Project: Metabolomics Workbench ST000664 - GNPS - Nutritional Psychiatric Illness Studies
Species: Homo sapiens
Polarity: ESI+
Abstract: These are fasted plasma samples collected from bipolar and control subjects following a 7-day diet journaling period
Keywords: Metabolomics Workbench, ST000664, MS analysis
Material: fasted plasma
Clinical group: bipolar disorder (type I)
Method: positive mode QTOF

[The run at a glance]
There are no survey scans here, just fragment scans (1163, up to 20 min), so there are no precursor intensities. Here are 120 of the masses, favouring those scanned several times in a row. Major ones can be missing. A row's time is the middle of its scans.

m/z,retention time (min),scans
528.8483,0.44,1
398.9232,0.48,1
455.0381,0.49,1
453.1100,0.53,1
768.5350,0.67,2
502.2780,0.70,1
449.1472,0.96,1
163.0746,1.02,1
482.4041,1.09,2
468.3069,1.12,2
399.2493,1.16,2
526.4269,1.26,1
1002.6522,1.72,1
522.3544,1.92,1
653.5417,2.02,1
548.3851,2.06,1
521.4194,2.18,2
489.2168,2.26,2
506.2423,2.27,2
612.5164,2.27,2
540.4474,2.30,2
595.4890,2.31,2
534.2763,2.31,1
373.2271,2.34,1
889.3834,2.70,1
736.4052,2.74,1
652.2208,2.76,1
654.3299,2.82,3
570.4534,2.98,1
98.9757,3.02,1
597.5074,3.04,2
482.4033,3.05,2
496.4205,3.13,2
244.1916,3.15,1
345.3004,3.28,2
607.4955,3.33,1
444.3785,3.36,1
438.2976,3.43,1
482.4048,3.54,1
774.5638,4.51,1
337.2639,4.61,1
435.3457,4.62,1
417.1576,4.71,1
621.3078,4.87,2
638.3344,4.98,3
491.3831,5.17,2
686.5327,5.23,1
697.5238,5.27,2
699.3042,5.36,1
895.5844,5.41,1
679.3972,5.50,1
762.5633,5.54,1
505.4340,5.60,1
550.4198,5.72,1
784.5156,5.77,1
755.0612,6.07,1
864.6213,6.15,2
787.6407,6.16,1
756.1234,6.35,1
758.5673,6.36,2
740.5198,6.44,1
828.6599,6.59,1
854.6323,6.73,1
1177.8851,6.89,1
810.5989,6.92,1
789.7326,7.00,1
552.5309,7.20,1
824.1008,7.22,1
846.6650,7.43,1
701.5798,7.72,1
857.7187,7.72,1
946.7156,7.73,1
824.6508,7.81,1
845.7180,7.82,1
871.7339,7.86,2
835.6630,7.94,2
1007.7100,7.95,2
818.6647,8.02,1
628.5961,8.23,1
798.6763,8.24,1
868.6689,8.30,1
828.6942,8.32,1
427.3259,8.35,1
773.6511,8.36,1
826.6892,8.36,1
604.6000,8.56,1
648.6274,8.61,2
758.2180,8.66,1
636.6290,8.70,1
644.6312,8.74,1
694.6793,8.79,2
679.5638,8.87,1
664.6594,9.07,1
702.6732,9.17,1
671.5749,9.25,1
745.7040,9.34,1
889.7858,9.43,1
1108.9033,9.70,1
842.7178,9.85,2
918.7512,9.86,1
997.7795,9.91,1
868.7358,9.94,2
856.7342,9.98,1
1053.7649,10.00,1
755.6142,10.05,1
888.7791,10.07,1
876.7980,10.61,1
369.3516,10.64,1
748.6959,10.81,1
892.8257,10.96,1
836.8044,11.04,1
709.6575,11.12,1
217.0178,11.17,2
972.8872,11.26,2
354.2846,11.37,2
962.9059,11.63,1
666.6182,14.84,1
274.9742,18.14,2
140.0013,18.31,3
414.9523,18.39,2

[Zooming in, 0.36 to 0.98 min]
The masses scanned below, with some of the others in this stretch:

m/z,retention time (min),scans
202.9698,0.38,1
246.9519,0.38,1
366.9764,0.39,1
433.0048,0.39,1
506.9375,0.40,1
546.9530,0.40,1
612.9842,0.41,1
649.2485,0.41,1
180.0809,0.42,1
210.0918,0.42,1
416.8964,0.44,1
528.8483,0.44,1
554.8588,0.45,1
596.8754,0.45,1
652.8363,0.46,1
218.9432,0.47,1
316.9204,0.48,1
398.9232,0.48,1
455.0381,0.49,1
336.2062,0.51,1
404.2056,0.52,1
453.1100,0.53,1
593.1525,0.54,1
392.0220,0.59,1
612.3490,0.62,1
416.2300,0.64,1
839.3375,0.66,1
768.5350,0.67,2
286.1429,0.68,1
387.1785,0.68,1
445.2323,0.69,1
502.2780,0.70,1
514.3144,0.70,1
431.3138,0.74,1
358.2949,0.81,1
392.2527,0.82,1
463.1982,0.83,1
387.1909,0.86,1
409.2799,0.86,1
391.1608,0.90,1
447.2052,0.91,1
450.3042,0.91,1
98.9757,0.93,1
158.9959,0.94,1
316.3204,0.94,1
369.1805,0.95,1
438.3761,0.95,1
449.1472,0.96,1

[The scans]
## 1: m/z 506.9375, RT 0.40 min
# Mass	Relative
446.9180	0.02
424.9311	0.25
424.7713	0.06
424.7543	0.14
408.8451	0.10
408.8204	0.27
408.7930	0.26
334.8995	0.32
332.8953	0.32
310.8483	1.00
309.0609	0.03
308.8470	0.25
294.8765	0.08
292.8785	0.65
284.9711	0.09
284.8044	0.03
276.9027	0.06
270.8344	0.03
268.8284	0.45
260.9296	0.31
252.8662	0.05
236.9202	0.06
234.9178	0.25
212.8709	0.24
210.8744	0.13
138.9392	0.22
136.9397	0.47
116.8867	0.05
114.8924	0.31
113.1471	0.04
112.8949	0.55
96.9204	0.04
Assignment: Reads as inorganic or metal-containing ion.

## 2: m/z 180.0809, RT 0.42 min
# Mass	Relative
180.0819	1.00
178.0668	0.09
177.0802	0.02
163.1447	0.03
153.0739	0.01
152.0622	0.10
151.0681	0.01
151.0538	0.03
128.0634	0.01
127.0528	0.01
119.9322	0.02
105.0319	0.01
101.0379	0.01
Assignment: The ion is C13H10N+.

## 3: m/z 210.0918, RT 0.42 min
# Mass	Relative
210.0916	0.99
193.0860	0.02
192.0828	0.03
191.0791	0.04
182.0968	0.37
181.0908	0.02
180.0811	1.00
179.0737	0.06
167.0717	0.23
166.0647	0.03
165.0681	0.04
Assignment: Likely formula C14H11NO ([M+H]+, ion C14H12NO+).
Chance of each structure for C14H11NO [M+H]+:
- 9,10-dihydroacridine-9-carbaldehyde, O=CC1c2ccccc2Nc2ccccc21 0.13
- 6,11-dihydrobenzo[b][1]benzazepin-5-one, O=C1Cc2ccccc2Nc2ccccc21 0.03
- other 0.84
Peak assignments:
- 210.0916 precursor
- 182.0968 C13H12N+
- 180.0811 C13H10N+

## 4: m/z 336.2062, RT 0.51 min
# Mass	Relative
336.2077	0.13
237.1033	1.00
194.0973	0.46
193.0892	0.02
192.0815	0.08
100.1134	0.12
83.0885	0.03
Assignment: Likely formula C21H25N3O ([M+H]+, ion C21H26N3O+).
Peak assignments:
- 336.2077 precursor
- 237.1033 C15H13N2O+
- 194.0973 C14H12N+
- 192.0815 C14H10N+
- 100.1134 C6H14N+

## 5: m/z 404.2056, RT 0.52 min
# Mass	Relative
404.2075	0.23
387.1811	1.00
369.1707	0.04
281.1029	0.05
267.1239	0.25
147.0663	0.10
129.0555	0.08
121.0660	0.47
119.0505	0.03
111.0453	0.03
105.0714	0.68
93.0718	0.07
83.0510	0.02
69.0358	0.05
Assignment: Likely formula C22H26O6 ([M+NH4]+, ion C22H30NO6+).
Chance of each structure for C22H26O6 [M+NH4]+:
- Cc1ccc(C2OC3COC(c4ccc(C)cc4)OC3C(C(O)CO)O2)cc1 0.47
- Cc1cccc(C2OC3COC(c4cccc(C)c4)OC3C(C(O)CO)O2)c1 0.06
- Cc1ccccc1C1OC2COC(c3ccccc3C)OC2C(C(O)CO)O1 0.05
- Cc1ccc(C2OCC(C3OC(c4ccc(C)cc4)OC3C(O)CO)O2)cc1 0.04
- other 0.38
Peak assignments:
- 404.2075 precursor
- 387.1811 C22H27O6+
- 369.1707 C22H25O5+
- 281.1029 C14H17O6+
- 267.1239 C14H19O5+
- 147.0663 C6H11O4+
- 129.0555 C6H9O3+
- 121.0660 C8H9O+

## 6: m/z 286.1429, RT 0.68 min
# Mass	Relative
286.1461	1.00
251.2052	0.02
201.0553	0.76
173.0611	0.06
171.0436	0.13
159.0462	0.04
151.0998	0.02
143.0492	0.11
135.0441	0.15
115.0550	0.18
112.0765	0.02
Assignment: Piperine, C17H19NO3, [M+H]+, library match (level 2). SMILES O=C(C=CC=Cc1ccc2c(c1)OCO2)N1CCCCC1 Isomers are not excluded. Belongs to Alkaloids and derivatives.
Peak assignments:
- 286.1461 precursor
- 201.0553 C12H9O3+ from *C(=O)C=CC=Cc1ccc2c(c1)OCO2
- 173.0611 C11H9O2+ from *C=CC=Cc1ccc2c(c1)OCO2
- 171.0436 C11H7O2+
- 143.0492 C10H7O+
- 135.0441 C8H7O2+
- 115.0550 C9H7+

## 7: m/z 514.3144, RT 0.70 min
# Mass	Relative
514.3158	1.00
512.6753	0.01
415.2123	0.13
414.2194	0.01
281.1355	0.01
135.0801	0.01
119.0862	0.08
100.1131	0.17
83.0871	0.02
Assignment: By mass alone: 119.0862 C9H11+, 100.1131 C6H14N+. Tentative formulas, best first: C30H44NO6+, score 0.42.

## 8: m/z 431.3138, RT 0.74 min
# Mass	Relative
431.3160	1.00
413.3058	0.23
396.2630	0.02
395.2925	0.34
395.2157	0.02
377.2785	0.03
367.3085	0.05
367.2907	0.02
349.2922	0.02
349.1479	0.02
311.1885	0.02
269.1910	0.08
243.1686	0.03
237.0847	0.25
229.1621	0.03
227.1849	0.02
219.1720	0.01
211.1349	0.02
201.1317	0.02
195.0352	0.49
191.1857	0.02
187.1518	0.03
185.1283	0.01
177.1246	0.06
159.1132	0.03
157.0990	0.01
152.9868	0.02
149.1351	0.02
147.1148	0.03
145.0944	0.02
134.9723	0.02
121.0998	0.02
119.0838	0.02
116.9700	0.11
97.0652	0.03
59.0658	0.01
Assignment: Ion formula probably C27H43O4+.

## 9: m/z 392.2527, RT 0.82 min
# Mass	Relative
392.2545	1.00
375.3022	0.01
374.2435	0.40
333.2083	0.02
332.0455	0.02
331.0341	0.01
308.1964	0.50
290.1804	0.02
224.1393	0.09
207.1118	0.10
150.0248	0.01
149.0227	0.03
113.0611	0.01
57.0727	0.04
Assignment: The ion is C21H34N3O4+. Class: Benzene and substituted derivatives.
Peak assignments:
- 392.2545 precursor
- 374.2435 C21H32N3O3+
- 308.1964 C16H26N3O3+
- 224.1393 C11H18N3O2+
- 207.1118 C11H15N2O2+
- 149.0227 C8H5O3+

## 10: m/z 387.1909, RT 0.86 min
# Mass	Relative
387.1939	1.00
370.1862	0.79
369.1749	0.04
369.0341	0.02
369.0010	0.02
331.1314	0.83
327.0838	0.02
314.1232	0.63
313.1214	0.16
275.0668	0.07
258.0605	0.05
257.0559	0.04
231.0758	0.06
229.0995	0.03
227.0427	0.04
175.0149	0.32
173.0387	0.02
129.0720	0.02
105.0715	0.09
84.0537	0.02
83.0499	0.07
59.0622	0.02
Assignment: Neutral losses: C4H8 to 331.1314. By mass alone: 83.0499 C5H7O+.

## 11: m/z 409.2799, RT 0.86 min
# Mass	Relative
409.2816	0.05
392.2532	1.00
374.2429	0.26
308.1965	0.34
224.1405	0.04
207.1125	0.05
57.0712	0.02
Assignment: Ion formula probably C21H37N4O4+.
Peak assignments:
- 409.2816 precursor
- 392.2532 C21H34N3O4+
- 374.2429 C21H32N3O3+
- 308.1965 C16H26N3O3+
- 207.1125 C11H15N2O2+

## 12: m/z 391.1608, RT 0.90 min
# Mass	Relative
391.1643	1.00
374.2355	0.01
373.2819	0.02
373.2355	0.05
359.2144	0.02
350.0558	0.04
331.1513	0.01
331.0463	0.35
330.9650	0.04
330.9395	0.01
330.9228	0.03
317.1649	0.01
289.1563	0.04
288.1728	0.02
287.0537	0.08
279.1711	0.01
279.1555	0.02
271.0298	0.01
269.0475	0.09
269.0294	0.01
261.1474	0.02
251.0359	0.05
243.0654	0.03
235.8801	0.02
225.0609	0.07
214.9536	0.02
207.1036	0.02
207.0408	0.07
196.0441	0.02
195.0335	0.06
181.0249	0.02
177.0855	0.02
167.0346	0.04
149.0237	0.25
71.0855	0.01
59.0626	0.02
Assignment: Ion formula probably C21H24N2NaO4+. Another ion of the same compound would help confirm this.

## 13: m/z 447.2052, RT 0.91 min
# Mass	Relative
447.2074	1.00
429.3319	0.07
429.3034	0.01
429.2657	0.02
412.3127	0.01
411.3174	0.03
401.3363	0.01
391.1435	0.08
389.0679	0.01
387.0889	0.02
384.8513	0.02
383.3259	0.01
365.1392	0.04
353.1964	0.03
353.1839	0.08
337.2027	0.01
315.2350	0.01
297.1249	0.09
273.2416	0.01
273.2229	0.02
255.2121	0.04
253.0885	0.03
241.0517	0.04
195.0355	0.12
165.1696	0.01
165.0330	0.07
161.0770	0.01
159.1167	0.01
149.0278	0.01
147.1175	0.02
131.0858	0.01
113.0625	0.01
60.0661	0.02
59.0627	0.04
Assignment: Neutral losses: C4H8 to 391.1435. By mass alone: 159.1167 C12H15+, 147.1175 C11H15+, 131.0858 C10H11+.

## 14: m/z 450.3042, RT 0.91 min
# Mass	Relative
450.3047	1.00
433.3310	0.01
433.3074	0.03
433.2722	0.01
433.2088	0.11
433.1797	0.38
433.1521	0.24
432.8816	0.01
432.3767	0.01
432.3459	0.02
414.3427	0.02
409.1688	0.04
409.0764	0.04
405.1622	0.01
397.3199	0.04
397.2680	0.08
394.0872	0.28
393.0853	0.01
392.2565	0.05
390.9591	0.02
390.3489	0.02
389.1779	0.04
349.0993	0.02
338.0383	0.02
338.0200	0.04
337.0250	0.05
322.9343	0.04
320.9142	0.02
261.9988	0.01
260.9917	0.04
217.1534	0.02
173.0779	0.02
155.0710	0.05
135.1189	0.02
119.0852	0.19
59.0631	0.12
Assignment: Ion formula probably C23H40N5O4+. Another ion of the same compound would help confirm this.

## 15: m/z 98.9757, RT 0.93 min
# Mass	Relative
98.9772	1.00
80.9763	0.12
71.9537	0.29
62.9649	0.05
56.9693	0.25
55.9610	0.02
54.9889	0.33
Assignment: Reads as inorganic or metal-containing ion.

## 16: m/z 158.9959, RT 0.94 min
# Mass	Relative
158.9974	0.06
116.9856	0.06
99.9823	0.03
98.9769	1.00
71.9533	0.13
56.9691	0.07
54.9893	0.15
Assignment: Reads as inorganic or metal-containing ion.

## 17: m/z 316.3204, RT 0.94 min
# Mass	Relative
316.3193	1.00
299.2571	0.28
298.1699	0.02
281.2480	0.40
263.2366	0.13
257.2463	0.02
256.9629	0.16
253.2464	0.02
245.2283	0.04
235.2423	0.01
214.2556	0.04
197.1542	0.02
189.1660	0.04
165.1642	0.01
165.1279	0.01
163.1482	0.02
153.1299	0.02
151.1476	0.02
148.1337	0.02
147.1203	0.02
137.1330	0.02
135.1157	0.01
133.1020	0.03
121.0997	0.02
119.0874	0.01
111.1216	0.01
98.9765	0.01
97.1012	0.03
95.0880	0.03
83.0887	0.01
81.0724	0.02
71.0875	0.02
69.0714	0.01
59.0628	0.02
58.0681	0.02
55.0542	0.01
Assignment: By mass alone: 97.1012 C7H13+.

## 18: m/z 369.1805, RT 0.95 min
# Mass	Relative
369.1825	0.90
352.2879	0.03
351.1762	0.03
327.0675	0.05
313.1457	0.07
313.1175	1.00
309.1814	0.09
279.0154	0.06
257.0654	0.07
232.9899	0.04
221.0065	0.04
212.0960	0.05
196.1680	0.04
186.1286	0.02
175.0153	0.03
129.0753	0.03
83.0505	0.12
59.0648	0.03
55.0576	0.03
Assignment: Ion formula probably C21H25N2O4+. This scan alone may not settle the call.
Peak assignments:
- 369.1825 precursor
- 313.1457 C19H21O4+
- 313.1175 C17H17N2O4+

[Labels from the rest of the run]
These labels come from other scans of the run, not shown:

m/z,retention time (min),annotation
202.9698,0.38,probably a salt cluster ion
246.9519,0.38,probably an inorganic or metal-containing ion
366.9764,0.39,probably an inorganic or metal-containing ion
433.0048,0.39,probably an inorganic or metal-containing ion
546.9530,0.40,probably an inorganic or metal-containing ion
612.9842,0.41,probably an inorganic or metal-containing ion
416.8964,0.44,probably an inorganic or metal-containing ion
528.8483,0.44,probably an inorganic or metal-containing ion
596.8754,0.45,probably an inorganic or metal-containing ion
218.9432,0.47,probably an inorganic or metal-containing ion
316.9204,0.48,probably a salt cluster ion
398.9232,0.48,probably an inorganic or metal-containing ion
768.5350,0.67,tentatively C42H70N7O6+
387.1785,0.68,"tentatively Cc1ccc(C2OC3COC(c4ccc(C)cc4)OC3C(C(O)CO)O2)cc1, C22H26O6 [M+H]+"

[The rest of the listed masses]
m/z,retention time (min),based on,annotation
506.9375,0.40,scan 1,probably an inorganic or metal-containing ion
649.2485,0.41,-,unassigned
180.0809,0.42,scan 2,probably C13H10N+
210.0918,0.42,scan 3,probably C14H11NO [M+H]+
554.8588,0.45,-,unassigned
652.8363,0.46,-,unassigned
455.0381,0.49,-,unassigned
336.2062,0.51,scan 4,probably C21H25N3O [M+H]+
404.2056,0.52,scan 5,probably C22H26O6 [M+NH4]+
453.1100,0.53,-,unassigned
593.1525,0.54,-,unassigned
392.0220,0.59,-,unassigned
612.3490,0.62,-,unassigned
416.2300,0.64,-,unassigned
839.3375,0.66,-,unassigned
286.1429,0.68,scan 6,"putatively Piperine, C17H19NO3 [M+H]+"
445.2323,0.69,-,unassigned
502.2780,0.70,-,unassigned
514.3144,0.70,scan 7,unassigned
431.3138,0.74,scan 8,tentatively C27H43O4+
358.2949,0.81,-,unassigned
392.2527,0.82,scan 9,C21H34N3O4+
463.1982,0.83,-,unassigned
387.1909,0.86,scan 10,unassigned
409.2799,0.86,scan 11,tentatively C21H37N4O4+
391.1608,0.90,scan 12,tentatively C21H24N2NaO4+
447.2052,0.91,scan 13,unassigned
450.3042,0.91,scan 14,tentatively C23H40N5O4+
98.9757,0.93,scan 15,probably an inorganic or metal-containing ion
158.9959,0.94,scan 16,probably an inorganic or metal-containing ion
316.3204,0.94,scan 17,unassigned
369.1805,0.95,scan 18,tentatively C21H25N2O4+
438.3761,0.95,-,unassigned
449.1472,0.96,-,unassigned